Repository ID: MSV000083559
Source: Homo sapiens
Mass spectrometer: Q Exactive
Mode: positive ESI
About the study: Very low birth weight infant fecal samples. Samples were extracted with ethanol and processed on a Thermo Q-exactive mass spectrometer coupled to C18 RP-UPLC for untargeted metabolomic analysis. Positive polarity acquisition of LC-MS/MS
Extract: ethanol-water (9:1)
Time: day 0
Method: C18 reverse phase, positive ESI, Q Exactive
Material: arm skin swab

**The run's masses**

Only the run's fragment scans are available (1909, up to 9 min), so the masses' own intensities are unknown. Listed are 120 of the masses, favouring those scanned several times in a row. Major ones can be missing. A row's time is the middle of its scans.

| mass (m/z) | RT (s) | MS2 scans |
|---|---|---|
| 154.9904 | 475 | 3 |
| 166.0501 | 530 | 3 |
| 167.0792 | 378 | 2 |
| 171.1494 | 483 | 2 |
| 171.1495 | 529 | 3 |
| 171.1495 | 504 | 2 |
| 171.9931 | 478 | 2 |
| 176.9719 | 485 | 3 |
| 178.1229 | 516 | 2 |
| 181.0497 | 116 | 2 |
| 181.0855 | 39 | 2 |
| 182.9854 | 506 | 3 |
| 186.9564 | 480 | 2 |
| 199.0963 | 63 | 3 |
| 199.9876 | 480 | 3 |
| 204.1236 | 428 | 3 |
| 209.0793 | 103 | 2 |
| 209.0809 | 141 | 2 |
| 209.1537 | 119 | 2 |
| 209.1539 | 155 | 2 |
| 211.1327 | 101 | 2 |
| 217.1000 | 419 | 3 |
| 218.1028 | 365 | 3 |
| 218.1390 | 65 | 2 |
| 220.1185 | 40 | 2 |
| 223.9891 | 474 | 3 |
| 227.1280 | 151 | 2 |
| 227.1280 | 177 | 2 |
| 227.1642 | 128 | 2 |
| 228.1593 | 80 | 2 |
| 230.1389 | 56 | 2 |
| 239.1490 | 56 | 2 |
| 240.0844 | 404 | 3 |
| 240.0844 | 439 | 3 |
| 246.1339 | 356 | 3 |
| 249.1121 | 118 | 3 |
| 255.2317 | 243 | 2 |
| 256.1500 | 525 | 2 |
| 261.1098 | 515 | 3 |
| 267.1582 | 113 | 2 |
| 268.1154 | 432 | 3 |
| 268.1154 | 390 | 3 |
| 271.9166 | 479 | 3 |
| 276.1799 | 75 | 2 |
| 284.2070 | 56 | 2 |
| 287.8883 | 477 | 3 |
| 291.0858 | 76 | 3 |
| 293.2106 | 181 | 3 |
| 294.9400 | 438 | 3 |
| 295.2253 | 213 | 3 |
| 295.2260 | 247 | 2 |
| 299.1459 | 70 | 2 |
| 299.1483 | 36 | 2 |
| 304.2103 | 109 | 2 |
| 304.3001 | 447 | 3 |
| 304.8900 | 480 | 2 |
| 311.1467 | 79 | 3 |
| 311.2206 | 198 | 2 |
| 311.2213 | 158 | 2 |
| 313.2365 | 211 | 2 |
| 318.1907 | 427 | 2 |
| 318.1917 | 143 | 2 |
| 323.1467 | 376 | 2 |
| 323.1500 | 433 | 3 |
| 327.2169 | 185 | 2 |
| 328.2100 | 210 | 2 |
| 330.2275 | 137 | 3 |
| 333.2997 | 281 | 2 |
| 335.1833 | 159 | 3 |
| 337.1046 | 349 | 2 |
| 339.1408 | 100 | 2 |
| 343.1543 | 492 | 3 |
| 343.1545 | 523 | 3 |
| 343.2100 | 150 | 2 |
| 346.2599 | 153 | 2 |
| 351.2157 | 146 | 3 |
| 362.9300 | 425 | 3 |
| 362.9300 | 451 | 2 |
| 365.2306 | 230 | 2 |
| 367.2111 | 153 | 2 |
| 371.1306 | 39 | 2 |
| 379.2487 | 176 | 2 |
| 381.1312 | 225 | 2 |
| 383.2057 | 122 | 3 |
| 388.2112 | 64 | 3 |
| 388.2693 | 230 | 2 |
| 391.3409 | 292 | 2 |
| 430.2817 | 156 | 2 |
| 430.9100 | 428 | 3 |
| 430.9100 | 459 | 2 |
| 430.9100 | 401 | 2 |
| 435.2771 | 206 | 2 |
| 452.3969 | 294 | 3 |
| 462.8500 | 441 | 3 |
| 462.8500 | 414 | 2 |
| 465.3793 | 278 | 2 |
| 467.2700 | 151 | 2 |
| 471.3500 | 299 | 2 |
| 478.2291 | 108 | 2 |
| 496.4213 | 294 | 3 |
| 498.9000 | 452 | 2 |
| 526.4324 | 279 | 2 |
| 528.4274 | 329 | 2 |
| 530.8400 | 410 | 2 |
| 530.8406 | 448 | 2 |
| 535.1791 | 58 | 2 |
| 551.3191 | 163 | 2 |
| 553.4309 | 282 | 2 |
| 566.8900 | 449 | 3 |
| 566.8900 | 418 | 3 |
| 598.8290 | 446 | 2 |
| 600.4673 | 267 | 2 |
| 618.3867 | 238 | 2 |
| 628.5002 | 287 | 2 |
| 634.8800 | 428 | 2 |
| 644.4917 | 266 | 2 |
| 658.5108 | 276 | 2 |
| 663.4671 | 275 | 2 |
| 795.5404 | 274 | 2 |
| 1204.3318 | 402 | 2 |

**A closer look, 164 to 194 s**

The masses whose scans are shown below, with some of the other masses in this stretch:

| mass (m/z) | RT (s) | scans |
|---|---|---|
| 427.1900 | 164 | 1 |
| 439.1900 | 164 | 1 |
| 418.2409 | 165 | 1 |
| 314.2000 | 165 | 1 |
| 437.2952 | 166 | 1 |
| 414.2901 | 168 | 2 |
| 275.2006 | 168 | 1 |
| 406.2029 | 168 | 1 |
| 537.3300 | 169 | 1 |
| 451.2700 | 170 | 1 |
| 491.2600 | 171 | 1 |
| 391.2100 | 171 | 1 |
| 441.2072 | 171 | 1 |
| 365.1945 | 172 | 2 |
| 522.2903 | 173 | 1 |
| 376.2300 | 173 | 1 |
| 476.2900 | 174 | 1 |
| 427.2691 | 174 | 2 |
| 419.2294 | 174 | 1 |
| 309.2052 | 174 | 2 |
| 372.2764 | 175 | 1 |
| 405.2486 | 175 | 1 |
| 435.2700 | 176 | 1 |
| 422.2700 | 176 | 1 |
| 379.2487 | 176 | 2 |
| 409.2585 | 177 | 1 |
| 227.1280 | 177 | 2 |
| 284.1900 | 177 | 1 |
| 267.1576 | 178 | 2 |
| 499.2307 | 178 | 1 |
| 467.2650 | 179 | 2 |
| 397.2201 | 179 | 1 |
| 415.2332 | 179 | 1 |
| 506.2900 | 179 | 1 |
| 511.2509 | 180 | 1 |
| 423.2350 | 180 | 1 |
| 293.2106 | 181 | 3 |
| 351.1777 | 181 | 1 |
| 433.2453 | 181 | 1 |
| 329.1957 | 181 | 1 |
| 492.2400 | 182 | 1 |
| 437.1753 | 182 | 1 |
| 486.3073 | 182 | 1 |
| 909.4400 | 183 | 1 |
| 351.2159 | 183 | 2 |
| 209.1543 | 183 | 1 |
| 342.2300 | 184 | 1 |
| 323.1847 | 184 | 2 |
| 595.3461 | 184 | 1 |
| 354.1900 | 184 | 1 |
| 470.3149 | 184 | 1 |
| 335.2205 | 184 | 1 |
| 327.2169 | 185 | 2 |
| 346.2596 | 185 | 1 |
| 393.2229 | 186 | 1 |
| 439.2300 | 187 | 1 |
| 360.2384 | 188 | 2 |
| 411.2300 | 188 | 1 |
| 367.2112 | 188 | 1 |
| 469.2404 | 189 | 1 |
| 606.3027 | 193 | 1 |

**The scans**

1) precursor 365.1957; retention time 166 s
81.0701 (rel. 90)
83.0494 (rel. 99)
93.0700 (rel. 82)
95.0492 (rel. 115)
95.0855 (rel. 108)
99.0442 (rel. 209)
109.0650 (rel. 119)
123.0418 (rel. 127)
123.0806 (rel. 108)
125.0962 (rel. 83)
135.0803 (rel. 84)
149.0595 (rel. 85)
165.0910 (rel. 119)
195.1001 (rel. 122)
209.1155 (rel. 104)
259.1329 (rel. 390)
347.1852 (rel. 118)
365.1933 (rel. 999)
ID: Composition C20H29O6+; not identified further. This scan alone may not settle the call.

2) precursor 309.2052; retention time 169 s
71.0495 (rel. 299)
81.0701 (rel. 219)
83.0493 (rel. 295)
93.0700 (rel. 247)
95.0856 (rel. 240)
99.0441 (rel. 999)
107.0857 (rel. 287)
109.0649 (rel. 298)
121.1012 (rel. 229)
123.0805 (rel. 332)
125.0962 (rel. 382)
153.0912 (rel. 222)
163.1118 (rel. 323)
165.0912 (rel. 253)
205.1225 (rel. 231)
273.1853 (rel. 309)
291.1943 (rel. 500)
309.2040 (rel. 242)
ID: Assigned ions: 291.1943 C18H27O3+, 163.1118 C11H15O+, 99.0441 C5H7O2+. Composition C18H29O4+; not identified further.

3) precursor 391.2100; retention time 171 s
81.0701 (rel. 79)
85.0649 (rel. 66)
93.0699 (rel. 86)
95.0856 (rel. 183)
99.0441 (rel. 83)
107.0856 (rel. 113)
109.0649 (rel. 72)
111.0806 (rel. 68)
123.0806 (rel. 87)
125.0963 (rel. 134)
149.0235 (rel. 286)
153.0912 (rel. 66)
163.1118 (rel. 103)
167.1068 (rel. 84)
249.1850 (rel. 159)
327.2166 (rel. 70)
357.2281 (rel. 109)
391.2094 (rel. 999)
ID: Ion formula probably C20H32NaO6+. This scan alone may not settle the call.

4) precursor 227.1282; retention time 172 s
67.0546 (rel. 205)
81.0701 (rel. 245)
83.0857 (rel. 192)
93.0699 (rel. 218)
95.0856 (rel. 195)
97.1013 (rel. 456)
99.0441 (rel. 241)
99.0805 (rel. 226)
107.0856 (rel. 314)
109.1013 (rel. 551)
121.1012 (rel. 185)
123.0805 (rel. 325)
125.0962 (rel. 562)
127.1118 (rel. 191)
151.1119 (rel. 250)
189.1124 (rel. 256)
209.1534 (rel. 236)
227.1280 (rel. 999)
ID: Composition C12H19O4+; not identified further. Possibly formed in the source.

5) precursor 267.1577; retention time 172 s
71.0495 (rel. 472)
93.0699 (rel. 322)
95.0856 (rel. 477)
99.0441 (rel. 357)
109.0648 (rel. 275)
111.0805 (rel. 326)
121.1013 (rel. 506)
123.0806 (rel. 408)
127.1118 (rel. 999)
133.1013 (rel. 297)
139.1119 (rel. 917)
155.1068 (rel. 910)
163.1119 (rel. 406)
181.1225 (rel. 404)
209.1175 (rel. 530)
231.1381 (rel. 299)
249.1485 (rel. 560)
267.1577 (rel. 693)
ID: Composition C15H23O4+; not identified further.
Possible structures (probability):
  CC1=COC2OC3(C)CCC4C(C)CCC1C24OO3 as [M+H]+ 9%
  Dihydroartemisinin, CC1CCC2C(C)C(O)OC3OC4(C)CCC1C32OO4 as [M+H-H2O]+ 5%
  none of these 86%

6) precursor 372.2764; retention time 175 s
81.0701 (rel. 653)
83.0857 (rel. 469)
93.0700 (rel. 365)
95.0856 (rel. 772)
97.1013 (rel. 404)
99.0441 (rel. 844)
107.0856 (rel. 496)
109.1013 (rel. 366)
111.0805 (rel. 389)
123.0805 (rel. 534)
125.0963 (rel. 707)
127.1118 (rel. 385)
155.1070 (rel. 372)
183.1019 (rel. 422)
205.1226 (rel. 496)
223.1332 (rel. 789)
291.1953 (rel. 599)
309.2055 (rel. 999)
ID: C20H38NO5+; most likely C20H34O5 as [M+NH4]+. No structure assigned. This scan alone may not settle the call.

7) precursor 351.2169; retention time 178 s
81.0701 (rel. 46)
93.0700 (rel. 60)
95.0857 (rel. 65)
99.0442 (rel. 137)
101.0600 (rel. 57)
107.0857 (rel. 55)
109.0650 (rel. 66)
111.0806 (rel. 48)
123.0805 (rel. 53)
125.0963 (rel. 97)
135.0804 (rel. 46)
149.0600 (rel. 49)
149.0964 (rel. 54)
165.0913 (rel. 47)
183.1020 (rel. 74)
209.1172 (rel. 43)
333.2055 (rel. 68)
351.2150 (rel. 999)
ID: Assigned ions: 333.2055 C20H29O4+, 183.1020 C10H15O3+, 109.0650 C7H9O+, 99.0442 C5H7O2+, 95.0857 C7H11+, 93.0700 C7H9+. Ion formula probably C20H31O5+.

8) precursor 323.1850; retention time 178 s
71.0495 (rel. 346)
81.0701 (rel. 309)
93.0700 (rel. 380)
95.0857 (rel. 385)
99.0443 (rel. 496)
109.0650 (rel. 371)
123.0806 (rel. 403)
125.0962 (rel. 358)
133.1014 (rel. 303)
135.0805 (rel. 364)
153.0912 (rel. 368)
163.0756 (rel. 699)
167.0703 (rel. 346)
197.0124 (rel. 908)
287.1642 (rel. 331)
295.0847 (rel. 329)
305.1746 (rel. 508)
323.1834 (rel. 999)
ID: Composition C18H27O5+; not identified further. This scan alone may not settle the call.

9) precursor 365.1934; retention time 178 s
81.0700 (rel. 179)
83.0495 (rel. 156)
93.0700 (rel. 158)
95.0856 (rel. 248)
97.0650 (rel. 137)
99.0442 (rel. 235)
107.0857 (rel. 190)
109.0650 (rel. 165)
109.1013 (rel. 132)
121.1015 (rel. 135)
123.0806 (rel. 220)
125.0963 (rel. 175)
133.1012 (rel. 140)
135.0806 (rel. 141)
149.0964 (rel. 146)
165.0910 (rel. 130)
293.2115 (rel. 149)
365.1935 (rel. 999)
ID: C18H30NaO6+; most likely C18H30O6 as [M+Na]+. No structure assigned. This scan alone may not settle the call.

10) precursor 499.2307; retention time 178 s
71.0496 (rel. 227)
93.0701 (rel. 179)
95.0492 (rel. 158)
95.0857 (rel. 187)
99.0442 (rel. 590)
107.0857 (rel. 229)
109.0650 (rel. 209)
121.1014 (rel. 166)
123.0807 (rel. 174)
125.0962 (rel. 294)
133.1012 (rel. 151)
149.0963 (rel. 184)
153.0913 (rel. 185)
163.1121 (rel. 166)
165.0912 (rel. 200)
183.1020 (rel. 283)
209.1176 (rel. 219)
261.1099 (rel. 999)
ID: Ion formula probably C26H36NaO8+. This ion alone may not settle the call.

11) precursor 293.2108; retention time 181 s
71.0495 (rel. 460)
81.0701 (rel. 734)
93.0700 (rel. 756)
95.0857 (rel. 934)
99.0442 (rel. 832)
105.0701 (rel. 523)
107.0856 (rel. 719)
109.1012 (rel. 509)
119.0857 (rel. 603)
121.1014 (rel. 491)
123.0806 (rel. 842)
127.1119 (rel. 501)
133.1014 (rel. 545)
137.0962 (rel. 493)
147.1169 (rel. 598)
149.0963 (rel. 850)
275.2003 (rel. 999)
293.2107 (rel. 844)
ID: Composition C18H29O3+; not identified further. Class: Fatty Acyls.

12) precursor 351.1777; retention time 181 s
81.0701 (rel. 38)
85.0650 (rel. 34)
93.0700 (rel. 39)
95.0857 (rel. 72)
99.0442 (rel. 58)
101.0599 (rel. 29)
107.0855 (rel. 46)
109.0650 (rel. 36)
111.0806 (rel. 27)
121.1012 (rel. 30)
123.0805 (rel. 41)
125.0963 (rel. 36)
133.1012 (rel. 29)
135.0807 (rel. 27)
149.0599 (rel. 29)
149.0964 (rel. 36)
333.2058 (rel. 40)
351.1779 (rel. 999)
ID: C17H28NaO6+; most likely C17H28O6 as [M+Na]+. No structure assigned. This ion alone may not settle the call.

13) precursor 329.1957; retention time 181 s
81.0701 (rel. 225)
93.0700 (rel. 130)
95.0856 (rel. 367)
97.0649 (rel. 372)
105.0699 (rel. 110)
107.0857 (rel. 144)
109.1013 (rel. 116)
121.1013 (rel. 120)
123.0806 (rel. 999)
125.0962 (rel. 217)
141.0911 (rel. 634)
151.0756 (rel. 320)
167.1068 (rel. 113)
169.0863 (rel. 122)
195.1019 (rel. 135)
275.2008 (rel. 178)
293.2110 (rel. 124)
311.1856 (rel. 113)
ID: Appears at about the same time as scan 12, and the two masses fit one molecule, C17H28O6, as [M+Na]+ there and [M+H]+ here. So this ion is probably C17H29O6+.

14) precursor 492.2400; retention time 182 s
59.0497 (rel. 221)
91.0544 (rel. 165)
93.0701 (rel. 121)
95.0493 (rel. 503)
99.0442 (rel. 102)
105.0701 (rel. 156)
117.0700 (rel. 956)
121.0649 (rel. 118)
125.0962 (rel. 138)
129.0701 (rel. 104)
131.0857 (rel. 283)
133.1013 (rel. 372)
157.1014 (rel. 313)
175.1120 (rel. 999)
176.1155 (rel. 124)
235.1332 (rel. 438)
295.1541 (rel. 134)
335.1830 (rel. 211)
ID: C22H38NO11+; most likely C22H34O11 as [M+NH4]+. No structure assigned. This scan alone may not settle the call.

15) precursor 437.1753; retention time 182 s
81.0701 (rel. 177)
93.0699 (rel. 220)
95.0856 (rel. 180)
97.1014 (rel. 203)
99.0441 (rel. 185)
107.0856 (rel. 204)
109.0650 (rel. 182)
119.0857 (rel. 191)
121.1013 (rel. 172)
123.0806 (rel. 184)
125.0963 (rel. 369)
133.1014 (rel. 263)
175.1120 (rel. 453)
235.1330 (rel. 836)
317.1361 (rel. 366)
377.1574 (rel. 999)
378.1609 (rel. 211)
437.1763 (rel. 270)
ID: C20H30NaO9+; most likely C20H30O9 as [M+Na]+. No structure assigned. This scan alone may not settle the call.

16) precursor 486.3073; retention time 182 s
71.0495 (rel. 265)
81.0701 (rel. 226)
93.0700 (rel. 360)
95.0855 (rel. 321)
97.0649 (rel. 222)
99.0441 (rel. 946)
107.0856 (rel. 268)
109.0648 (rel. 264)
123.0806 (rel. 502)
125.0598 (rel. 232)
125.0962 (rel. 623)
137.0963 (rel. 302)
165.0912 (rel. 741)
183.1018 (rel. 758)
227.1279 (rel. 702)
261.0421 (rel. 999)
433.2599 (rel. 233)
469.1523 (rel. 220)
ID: Ion formula probably C25H44NO8+. This ion alone may not settle the call.

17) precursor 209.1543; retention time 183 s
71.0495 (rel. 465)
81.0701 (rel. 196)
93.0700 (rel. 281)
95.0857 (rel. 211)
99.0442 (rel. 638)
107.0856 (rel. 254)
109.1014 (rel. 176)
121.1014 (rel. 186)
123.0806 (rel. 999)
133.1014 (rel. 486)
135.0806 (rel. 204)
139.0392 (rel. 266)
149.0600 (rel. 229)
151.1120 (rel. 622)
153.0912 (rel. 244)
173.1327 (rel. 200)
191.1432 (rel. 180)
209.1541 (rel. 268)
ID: Assigned product ions: 151.1120 C10H15O+, 133.1014 C10H13+, 107.0856 C8H11+, 99.0442 C5H7O2+, 93.0700 C7H9+, 71.0495 C4H7O+. C13H21O2+; most likely C13H20O2 as [M+H]+. No structure assigned.
Possible structures for C13H20O2 [M+H]+ (probability):
  CC(=O)C=CC12OC1(C)CCCC2(C)C 11%
  3,5,5-trimethyl-4-(3-oxobutyl)cyclohex-2-en-1-one, CC(=O)CCC1C(C)=CC(=O)CC1(C)C 9%
  none of these 80%

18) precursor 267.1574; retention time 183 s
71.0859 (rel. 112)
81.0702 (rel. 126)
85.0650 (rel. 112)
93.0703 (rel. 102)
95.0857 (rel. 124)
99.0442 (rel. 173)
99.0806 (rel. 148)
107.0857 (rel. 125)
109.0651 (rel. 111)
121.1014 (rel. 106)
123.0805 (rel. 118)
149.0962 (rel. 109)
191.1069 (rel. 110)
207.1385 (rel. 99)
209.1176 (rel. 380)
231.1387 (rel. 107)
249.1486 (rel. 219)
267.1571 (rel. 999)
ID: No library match. Ranked ion formulas (unconfirmed): C15H23O4+, score 0.84. Losses from the precursor: H2O to 249.1486. By mass alone: 107.0857 C8H11+, 95.0857 C7H11+, 81.0702 C6H9+, 71.0859 C5H11+.

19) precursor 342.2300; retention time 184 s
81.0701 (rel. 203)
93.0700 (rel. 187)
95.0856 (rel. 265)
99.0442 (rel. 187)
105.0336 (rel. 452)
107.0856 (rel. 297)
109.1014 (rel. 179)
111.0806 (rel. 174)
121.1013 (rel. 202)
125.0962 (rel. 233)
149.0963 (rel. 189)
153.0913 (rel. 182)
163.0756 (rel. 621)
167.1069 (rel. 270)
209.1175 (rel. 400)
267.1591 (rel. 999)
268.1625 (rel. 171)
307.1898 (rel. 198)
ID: Ion formula probably C18H32NO5+. This scan alone may not settle the call.

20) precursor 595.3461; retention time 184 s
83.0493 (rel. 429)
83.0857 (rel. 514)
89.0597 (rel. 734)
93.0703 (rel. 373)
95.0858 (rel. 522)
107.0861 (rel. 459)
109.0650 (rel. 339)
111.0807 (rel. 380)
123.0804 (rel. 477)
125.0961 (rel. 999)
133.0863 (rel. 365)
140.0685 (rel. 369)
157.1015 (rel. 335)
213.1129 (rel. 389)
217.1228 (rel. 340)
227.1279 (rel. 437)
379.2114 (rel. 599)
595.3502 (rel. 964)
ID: C30H52NaO10+; most likely C30H52O10 as [M+Na]+. No structure assigned. This scan alone may not settle the call.

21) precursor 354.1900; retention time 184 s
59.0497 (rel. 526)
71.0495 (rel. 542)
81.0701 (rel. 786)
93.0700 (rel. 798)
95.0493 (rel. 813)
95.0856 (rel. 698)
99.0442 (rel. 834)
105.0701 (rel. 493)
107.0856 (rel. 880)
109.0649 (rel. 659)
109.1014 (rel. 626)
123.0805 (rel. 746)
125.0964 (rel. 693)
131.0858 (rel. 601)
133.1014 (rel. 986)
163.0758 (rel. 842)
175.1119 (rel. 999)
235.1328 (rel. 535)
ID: Ion formula probably C16H29NNaO6+. This ion alone may not settle the call.

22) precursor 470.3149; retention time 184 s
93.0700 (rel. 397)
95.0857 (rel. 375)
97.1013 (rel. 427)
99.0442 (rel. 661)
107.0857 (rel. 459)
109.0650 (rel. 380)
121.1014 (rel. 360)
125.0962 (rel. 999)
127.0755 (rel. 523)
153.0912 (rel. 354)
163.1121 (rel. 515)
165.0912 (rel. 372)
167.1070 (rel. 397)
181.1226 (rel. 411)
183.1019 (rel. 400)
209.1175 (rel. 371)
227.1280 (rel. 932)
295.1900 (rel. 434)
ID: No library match. No formula scored well. By mass alone: 107.0857 C8H11+, 97.1013 C7H13+, 95.0857 C7H11+, 93.0700 C7H9+.

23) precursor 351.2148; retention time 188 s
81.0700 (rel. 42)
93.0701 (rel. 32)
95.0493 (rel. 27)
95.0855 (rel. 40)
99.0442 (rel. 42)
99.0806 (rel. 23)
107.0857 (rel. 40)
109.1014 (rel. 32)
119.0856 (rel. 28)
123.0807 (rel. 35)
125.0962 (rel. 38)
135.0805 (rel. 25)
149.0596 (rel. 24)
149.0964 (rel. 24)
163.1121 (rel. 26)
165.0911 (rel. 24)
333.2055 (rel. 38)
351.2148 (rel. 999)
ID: C20H31O5+; most likely C20H30O5 as [M+H]+. No structure assigned. This scan alone may not settle the call.

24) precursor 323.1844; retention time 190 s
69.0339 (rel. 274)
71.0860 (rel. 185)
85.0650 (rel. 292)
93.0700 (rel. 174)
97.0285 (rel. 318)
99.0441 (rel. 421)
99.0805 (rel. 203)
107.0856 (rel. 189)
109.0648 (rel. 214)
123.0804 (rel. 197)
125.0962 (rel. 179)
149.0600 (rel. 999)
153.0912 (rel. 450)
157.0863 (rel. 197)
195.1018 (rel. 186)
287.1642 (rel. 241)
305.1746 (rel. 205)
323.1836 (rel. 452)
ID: Composition C18H27O5+; not identified further. This scan alone may not settle the call.

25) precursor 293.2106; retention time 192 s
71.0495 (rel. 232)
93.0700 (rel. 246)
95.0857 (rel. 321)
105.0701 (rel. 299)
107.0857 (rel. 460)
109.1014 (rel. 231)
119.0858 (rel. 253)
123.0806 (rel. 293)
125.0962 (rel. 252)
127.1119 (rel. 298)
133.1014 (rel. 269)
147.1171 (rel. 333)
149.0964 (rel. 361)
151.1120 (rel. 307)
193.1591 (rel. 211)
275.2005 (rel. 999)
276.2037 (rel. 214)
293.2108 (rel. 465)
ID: Composition C18H29O3+; not identified further. Class: Fatty Acyls.

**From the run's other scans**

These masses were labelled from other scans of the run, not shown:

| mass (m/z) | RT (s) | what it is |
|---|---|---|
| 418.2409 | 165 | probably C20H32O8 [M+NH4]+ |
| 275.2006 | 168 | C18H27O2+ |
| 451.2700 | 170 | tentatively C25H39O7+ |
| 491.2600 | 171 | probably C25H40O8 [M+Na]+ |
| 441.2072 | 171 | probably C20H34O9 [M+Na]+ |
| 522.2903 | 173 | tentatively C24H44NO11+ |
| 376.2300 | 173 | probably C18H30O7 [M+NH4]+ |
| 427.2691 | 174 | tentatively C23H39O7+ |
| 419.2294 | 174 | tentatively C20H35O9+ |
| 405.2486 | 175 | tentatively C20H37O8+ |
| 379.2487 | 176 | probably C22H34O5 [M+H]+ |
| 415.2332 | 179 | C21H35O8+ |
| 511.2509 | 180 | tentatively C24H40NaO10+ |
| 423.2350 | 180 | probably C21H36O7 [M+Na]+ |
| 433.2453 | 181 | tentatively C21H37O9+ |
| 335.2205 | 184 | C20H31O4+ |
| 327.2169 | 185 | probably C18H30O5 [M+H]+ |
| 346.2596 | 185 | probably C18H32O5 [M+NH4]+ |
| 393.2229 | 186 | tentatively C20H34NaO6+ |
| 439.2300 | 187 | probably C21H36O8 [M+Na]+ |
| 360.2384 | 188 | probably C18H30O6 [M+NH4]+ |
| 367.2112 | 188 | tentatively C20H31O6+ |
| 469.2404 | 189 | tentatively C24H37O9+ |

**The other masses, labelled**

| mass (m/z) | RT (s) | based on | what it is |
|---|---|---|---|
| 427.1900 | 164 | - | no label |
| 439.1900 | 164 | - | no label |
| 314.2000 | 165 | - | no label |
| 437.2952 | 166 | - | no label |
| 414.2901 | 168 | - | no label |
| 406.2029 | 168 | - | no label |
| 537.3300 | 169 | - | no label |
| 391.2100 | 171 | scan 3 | tentatively C20H32NaO6+ |
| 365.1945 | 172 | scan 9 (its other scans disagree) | probably C18H30O6 [M+Na]+ |
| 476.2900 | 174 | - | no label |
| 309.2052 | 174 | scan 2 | C18H29O4+ |
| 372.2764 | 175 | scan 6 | probably C20H34O5 [M+NH4]+ |
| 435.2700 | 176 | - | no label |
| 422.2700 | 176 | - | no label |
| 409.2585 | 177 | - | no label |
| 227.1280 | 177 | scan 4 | C12H19O4+ |
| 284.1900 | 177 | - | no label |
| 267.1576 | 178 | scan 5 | C15H23O4+ |
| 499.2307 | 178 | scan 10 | tentatively C26H36NaO8+ |
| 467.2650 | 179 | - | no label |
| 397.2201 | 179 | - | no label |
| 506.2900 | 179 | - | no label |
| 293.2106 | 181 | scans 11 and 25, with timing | probably [M+H-2H2O]+ of the molecule that gives 346.2596 (C18H32O5) |
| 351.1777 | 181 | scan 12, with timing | probably [M+Na]+ of the molecule that gives 329.1957 (C17H28O6) |
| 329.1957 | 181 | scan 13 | probably C17H28O6 [M+H]+ |
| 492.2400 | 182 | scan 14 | probably C22H34O11 [M+NH4]+ |
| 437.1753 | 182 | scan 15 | probably C20H30O9 [M+Na]+ |
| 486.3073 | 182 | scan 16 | tentatively C25H44NO8+ |
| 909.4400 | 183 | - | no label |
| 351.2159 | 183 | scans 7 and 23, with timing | probably C20H30O5 [M+H]+, though it may just be [M+Na]+ of the molecule that gives 346.2596 (C18H32O5) |
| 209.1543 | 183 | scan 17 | probably C13H20O2 [M+H]+ |
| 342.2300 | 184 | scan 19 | tentatively C18H32NO5+ |
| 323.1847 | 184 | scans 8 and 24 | probably C18H27O5+ |
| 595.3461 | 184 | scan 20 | probably C30H52O10 [M+Na]+ |
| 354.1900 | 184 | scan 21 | tentatively C16H29NNaO6+ |
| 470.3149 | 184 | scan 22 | no label |
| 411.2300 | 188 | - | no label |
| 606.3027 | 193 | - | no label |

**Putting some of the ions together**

- At 181 s, 2 masses probably come from one molecule, C17H28O6: 329.1957 [M+H]+ and 351.1777 [M+Na]+.
- At 185 s, 2 masses probably come from one molecule, C18H32O5: 346.2596 [M+NH4]+ and 293.2106 [M+H-2H2O]+.